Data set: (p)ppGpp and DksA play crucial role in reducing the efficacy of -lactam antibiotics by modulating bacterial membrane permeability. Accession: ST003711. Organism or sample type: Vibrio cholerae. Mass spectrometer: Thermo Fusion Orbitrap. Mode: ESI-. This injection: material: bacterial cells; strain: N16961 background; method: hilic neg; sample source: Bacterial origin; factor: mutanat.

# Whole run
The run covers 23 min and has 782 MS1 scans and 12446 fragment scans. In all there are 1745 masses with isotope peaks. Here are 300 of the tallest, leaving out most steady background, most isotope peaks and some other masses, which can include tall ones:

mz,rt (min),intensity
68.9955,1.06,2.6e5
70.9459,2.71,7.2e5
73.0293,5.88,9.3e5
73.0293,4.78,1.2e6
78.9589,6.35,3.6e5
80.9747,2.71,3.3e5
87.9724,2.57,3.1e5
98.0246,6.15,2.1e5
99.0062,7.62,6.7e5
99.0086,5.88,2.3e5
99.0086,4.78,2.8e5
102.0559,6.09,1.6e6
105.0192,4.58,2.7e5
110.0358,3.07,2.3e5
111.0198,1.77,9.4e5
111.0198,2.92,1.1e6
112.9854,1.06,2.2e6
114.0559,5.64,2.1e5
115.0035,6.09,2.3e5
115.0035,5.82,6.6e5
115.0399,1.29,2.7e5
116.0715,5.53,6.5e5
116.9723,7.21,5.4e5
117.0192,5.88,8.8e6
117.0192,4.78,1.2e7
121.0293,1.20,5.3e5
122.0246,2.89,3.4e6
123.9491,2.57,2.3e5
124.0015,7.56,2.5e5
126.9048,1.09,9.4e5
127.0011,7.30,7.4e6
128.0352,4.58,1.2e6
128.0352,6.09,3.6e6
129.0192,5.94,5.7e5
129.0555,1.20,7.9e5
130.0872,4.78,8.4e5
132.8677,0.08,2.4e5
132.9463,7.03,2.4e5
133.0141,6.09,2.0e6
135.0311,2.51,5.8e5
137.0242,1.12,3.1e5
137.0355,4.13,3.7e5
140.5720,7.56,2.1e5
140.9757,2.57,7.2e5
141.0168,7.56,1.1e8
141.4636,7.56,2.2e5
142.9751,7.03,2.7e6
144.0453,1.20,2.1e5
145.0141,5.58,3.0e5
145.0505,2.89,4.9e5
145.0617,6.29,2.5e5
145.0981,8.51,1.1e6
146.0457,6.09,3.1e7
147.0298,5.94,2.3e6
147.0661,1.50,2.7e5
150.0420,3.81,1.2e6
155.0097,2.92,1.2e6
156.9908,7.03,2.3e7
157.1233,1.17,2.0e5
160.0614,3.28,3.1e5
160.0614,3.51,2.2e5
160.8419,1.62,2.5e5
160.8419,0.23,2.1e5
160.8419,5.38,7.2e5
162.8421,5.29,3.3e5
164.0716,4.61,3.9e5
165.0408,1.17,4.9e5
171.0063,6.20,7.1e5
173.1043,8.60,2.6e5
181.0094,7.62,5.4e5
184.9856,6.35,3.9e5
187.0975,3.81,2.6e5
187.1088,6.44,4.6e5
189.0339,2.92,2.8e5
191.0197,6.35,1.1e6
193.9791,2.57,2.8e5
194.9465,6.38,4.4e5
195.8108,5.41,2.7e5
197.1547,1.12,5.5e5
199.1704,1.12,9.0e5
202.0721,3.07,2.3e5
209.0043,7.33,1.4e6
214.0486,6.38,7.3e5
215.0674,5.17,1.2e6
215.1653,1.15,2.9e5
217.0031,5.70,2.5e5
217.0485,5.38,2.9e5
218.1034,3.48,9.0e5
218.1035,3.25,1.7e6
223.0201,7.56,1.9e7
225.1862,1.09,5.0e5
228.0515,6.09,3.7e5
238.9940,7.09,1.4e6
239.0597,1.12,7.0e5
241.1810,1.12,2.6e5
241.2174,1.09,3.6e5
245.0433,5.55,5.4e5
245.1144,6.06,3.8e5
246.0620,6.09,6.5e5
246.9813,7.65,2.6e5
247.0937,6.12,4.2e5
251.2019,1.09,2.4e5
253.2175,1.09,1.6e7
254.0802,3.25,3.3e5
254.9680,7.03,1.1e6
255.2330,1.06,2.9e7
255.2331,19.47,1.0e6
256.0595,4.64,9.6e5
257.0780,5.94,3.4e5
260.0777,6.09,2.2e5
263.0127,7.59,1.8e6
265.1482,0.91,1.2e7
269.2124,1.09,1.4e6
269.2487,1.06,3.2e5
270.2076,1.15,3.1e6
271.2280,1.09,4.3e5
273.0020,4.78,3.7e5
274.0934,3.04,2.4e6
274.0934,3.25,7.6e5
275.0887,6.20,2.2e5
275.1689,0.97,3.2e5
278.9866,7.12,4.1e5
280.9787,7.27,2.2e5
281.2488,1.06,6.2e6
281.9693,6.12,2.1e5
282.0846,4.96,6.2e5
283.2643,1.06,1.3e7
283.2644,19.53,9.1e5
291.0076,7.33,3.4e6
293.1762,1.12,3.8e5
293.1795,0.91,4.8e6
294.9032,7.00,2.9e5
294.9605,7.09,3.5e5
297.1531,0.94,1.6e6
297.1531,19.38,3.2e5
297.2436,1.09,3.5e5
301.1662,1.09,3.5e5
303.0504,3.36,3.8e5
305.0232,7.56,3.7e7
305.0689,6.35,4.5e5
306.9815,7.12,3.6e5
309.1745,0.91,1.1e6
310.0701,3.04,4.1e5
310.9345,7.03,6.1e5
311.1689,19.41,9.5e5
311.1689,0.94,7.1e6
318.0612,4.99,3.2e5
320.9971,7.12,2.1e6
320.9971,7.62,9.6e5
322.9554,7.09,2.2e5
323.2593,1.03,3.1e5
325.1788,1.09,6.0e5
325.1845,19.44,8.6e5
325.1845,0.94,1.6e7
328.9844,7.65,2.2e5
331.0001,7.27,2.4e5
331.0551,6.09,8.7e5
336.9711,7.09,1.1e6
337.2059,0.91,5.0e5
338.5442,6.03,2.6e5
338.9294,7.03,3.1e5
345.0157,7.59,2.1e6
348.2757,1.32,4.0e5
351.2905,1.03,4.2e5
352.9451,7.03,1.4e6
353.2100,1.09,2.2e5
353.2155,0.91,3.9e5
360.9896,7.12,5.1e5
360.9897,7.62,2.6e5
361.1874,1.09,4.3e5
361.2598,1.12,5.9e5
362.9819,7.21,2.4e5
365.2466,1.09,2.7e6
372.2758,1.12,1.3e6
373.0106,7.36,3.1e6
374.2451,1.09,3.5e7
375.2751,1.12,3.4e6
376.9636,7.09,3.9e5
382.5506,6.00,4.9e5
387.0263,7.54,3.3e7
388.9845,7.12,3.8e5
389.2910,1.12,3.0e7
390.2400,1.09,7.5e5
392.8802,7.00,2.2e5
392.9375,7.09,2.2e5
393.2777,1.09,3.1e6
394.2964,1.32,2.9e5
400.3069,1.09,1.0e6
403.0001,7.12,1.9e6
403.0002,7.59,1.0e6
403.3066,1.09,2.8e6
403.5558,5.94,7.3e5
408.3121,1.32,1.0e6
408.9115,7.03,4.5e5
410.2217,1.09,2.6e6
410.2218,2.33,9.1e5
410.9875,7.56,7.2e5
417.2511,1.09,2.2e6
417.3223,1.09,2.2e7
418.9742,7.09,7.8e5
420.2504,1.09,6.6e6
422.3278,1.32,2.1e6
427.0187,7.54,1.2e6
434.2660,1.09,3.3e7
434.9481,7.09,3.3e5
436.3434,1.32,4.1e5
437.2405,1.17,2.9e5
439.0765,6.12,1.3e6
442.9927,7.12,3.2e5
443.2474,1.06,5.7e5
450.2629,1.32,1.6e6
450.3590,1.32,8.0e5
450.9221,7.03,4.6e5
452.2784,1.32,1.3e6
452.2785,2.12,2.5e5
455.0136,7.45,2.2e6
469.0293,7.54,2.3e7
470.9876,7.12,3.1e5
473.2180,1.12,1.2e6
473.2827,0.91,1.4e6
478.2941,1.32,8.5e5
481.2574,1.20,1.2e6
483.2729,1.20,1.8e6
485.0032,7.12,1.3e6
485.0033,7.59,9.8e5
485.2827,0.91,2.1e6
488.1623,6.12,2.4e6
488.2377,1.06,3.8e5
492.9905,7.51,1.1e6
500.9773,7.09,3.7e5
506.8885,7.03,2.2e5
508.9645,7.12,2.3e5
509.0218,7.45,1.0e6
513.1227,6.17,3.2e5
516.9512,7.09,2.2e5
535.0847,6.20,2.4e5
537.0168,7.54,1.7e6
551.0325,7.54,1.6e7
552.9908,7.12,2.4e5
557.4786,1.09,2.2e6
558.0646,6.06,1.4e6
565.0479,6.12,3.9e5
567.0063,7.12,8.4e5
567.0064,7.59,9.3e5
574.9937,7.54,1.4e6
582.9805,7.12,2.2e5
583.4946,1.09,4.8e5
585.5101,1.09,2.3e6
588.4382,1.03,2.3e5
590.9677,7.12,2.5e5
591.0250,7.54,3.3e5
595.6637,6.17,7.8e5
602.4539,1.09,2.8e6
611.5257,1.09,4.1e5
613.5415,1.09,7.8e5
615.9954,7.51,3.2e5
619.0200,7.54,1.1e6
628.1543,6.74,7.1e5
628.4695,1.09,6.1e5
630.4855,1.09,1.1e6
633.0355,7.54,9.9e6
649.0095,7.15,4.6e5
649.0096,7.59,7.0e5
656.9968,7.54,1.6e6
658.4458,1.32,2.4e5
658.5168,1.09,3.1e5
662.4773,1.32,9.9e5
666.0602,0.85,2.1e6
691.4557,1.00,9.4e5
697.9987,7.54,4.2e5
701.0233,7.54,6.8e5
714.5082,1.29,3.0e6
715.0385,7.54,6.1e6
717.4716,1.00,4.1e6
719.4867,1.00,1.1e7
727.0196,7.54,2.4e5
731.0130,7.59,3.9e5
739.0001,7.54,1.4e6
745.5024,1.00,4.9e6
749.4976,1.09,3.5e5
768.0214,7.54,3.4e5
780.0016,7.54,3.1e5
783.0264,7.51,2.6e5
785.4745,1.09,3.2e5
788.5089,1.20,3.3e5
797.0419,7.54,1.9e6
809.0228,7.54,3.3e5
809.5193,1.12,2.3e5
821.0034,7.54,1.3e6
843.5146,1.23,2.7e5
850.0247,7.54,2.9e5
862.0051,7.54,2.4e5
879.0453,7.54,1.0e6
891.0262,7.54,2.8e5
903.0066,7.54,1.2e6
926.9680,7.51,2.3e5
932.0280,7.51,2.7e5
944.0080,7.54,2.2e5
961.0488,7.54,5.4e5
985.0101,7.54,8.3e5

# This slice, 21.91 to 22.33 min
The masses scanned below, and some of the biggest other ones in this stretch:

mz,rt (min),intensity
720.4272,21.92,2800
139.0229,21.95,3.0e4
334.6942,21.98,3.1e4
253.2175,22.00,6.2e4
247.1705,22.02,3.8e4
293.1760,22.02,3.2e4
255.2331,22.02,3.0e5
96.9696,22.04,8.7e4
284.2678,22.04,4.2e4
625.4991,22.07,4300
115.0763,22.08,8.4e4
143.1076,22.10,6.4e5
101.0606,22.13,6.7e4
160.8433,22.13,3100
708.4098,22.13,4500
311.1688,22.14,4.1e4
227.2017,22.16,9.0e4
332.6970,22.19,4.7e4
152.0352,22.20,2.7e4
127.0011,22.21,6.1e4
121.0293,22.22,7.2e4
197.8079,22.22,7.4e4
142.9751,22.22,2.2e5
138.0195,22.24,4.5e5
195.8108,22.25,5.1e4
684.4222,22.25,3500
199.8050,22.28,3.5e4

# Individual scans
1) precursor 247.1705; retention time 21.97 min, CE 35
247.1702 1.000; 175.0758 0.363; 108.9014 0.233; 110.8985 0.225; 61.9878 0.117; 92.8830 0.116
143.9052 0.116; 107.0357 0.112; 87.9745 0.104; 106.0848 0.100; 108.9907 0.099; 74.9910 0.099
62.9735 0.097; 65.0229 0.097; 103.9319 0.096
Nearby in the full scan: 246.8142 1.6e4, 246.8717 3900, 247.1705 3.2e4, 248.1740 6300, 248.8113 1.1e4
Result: Composition C16H23O2-; not identified further. A better scan would help confirm this.

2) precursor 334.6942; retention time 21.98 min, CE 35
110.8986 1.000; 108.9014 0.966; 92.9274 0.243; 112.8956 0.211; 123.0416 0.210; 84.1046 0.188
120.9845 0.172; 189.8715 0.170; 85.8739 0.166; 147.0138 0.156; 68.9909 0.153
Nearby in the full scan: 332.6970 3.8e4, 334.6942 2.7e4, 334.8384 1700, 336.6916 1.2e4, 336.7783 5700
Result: Likely inorganic or metal-containing ion.

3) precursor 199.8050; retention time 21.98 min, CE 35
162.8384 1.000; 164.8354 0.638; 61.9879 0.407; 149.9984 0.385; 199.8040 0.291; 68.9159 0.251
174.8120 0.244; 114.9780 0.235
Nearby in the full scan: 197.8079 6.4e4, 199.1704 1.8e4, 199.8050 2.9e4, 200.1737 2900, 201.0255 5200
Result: Likely inorganic or metal-containing ion.

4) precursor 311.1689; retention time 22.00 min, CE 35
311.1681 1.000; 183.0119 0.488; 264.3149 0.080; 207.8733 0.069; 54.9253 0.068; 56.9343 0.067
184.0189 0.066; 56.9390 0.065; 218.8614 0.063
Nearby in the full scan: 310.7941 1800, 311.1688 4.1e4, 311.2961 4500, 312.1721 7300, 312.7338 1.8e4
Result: Best ion formula, uncertain: C17H27O3S-.
Chance of each structure for C17H28O3S [M-H]-: 4-undecan-3-ylbenzenesulfonic acid, CCCCCCCCC(CC)c1ccc(S(=O)(=O)O)cc1 16% | C11-LAS, CCCCCCC(CCCC)c1ccc(S(=O)(=O)O)cc1 6% | 4-undecylbenzenesulfonic acid, CCCCCCCCCCCc1ccc(S(=O)(=O)O)cc1 5% | 4-undecan-2-ylbenzenesulfonic acid, CCCCCCCCCC(C)c1ccc(S(=O)(=O)O)cc1 4% | not listed 69%
Annotated peaks: 311.1681 precursor | 184.0189 C8H8O3S-• | 183.0119 C8H7O3S-

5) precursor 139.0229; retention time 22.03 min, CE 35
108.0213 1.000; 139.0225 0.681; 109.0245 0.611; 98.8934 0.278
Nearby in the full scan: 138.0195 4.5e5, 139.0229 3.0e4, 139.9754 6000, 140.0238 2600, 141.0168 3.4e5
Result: Composition C6H4NO3-; not identified further. What was isolated is the M+1 isotope of that ion.

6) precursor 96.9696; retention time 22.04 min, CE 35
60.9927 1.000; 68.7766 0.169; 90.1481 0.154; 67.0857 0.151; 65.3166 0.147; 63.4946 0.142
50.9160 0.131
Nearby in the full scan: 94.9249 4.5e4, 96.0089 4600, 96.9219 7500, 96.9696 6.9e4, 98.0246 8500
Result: Best ion formula, uncertain: CH2ClO3-. A better scan would help confirm this.
Annotated peaks: 60.9927 CHO3- (loss of HCl)

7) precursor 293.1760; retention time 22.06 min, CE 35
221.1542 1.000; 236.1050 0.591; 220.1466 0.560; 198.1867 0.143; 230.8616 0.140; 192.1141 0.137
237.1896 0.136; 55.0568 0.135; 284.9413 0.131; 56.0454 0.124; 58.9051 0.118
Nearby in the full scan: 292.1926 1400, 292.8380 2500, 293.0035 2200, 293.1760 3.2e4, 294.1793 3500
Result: Ranked ion formulas (unconfirmed): C17H25O4-, score 0.80. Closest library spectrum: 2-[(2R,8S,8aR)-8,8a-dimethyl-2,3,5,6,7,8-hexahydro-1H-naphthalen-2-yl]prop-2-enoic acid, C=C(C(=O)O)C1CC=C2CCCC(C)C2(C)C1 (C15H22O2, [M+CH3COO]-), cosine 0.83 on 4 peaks; too weak to name it.

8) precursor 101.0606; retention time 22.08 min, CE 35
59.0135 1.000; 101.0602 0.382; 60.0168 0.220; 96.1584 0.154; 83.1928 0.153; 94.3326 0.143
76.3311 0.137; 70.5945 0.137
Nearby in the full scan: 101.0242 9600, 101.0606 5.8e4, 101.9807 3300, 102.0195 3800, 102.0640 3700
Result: Ion C5H9O2-, likely [M-H]- of C5H10O2; structure open.
Chance of each structure for C5H10O2 [M-H]-: Propyl acetate, CCCOC(C)=O 14% | Isopropyl acetate, CC(=O)OC(C)C 11% | not listed 75%
Annotated peaks: 101.0602 precursor | 59.0135 C2H3O2- (loss of C3H6)

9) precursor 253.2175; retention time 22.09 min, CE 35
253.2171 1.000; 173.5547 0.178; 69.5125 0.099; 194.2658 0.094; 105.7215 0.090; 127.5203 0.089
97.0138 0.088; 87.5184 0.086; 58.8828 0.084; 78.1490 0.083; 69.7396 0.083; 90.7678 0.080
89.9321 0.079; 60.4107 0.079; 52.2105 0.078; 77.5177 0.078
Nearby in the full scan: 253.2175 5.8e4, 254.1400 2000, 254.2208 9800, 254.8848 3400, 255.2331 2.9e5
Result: Best ion formula, uncertain: C16H29O2-. A better scan would help confirm this.

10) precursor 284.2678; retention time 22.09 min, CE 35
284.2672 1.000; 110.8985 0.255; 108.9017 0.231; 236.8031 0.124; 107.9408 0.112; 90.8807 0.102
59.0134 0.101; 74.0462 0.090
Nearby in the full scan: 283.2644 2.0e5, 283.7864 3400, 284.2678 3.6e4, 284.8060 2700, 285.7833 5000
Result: Best ion formula, uncertain: C18H35O2-. What was isolated is the M+1 isotope of that ion.

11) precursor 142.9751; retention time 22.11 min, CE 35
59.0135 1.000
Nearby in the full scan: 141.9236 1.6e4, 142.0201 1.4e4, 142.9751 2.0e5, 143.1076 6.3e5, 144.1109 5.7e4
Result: Best ion formula, uncertain: C2H4ClO5-. Another ion of the same compound would help confirm this. The spectrum may be mixed.

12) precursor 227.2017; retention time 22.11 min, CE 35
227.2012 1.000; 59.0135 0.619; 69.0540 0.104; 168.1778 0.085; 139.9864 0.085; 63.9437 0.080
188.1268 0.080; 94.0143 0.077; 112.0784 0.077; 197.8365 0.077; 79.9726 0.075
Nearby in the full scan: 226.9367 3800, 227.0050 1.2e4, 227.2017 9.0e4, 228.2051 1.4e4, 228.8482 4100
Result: Ion C14H27O2-, likely [M-H]- of C14H28O2; structure open.

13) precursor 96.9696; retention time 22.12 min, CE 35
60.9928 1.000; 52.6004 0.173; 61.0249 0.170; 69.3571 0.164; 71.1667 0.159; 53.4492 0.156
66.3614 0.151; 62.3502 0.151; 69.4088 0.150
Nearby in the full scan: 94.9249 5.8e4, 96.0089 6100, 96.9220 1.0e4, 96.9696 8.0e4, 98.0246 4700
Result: Best ion formula, uncertain: CH2ClO3-. A better scan would help confirm this. Some main peaks are unassigned, so the spectrum may be mixed.

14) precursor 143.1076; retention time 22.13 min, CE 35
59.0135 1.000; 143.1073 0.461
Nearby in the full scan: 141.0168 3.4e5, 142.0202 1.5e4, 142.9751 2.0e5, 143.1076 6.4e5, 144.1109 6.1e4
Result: Ion C8H15O2-, likely [M-H]- of C8H16O2; structure open. A better scan would help confirm this.
Chance of each structure for C8H16O2 [M-H]-: Hexyl acetate, CCCCCCOC(C)=O 22% | not listed 78%
Annotated peaks: 143.1073 precursor | 59.0135 C2H3O2- (loss of C6H12)

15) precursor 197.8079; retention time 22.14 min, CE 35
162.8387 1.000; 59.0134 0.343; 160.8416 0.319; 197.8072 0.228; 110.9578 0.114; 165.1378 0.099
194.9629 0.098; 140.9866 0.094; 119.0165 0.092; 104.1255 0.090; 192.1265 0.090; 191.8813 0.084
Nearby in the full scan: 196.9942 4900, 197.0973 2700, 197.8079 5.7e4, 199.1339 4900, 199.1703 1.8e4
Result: Likely inorganic or metal-containing ion.

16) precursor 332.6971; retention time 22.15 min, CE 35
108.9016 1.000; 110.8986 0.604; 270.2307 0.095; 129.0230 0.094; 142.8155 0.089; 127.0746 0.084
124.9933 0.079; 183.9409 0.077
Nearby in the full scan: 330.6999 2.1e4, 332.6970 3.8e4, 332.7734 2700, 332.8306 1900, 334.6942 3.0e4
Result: Likely inorganic or metal-containing ion.

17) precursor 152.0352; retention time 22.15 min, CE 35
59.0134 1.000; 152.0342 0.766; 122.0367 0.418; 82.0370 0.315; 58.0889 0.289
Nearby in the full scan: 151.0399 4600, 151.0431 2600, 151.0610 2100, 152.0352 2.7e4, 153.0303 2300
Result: Ion C7H6NO3-, likely [M-H]- of C7H7NO3; structure open.

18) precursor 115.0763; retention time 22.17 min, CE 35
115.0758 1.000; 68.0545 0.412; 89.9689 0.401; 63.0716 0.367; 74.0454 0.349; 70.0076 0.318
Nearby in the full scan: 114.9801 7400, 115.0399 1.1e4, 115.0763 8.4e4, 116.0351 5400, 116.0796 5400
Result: Best ion formula, uncertain: C6H11O2-. A better scan would help confirm this. Some main peaks are unassigned, so the spectrum may be mixed.

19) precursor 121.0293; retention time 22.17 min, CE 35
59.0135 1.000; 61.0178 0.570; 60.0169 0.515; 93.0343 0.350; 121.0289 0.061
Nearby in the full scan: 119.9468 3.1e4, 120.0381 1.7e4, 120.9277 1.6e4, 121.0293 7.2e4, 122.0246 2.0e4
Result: Ion C7H5O2-, likely [M-H]- of C7H6O2; structure open.

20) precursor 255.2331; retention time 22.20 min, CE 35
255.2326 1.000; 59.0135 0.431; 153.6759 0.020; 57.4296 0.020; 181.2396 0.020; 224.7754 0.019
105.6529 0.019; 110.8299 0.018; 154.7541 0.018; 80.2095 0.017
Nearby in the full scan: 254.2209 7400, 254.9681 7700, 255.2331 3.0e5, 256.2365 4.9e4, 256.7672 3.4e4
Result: Ion C16H31O2-, likely [M-H]- of C16H32O2; structure open. A better scan would help confirm this.
Chance of each structure for C16H32O2 [M-H]-: Tetradecyl acetate, CCCCCCCCCCCCCCOC(C)=O 22% | tetradecan-2-yl acetate, CCCCCCCCCCCCC(C)OC(C)=O 5% | tetradecan-6-yl acetate, CCCCCCCCC(CCCCC)OC(C)=O 4% | tetradecan-7-yl acetate, CCCCCCCC(CCCCCC)OC(C)=O 3% | not listed 66%
Annotated peaks: 255.2326 precursor | 59.0135 C2H3O2-

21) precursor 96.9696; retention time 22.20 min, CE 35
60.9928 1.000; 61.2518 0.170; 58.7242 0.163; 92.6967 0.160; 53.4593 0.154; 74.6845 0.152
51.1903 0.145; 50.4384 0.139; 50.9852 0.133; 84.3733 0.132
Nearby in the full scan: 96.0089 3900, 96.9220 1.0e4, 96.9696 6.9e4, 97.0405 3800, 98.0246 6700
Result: Best ion formula, uncertain: CH2ClO3-. A better scan would help confirm this. Some main peaks are unassigned, so the spectrum may be mixed.

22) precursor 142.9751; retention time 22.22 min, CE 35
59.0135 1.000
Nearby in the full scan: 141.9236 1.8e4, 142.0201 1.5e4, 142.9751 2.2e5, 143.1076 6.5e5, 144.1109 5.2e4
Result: Best ion formula, uncertain: C2H4ClO5-. Another ion of the same compound would help confirm this. The spectrum may be mixed.

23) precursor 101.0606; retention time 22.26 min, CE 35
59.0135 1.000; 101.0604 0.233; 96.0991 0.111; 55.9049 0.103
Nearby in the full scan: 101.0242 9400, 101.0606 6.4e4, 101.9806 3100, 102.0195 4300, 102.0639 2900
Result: Best ion formula, uncertain: C5H9O2-.
Annotated peaks: 101.0604 precursor | 59.0135 C2H3O2- (loss of C3H6)

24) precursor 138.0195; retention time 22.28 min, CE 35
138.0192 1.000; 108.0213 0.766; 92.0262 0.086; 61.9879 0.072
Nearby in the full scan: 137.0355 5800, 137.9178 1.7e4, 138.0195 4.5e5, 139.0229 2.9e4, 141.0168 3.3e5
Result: Ion C6H4NO3-, likely [M-H]- of C6H5NO3; structure open.

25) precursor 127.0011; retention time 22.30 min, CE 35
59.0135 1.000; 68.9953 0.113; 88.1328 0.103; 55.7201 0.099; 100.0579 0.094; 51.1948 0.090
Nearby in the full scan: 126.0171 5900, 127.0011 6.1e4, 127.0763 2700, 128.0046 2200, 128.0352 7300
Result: Best ion formula, uncertain: C3H2F3O2-. A better scan would help confirm this. Some main peaks are unassigned, so the spectrum may be mixed.

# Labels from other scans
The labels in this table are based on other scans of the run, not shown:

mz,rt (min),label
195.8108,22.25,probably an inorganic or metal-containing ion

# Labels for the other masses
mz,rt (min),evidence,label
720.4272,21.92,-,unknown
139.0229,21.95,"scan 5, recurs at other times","perhaps an isotope peak of C6H4NO3- (perhaps background, or a peak's tail)"
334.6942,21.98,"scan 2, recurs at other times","probably an inorganic or metal-containing ion (perhaps background, or a peak's tail)"
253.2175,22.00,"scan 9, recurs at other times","tentatively C16H29O2- (perhaps background, or a peak's tail)"
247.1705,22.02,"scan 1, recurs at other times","probably C16H23O2- (perhaps background, or a peak's tail)"
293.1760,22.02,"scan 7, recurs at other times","unknown (perhaps background, or a peak's tail)"
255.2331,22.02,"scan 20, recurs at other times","probably C16H32O2 [M-H]- (perhaps background, or a peak's tail)"
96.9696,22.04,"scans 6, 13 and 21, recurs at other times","tentatively CH2ClO3- (perhaps background, or a peak's tail)"
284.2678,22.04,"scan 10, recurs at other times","perhaps an isotope peak of C18H35O2- (perhaps background, or a peak's tail)"
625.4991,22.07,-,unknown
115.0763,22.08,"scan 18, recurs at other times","tentatively C6H11O2- (the spectrum may be mixed) (perhaps background, or a peak's tail)"
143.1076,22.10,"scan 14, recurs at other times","probably C8H16O2 [M-H]- (perhaps background, or a peak's tail)"
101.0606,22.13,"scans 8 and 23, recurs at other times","probably C5H10O2 [M-H]- (perhaps background, or a peak's tail)"
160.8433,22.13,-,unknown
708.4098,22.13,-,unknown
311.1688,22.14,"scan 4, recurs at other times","tentatively C17H27O3S- (perhaps background, or a peak's tail)"
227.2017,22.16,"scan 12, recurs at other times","probably C14H28O2 [M-H]- (perhaps background, or a peak's tail)"
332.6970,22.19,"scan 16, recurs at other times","probably an inorganic or metal-containing ion (perhaps background, or a peak's tail)"
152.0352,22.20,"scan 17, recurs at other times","probably C7H7NO3 [M-H]- (perhaps background, or a peak's tail)"
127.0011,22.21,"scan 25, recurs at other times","tentatively C3H2F3O2- (the spectrum may be mixed) (perhaps background, or a peak's tail)"
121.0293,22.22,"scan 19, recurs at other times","probably C7H6O2 [M-H]- (perhaps background, or a peak's tail)"
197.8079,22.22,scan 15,probably an inorganic or metal-containing ion
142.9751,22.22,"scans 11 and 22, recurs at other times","tentatively C2H4ClO5- (the spectrum may be mixed) (perhaps background, or a peak's tail)"
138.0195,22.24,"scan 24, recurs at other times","probably C6H5NO3 [M-H]- (perhaps background, or a peak's tail)"
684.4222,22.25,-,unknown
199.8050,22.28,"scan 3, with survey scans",probably an isotope peak of 197.8079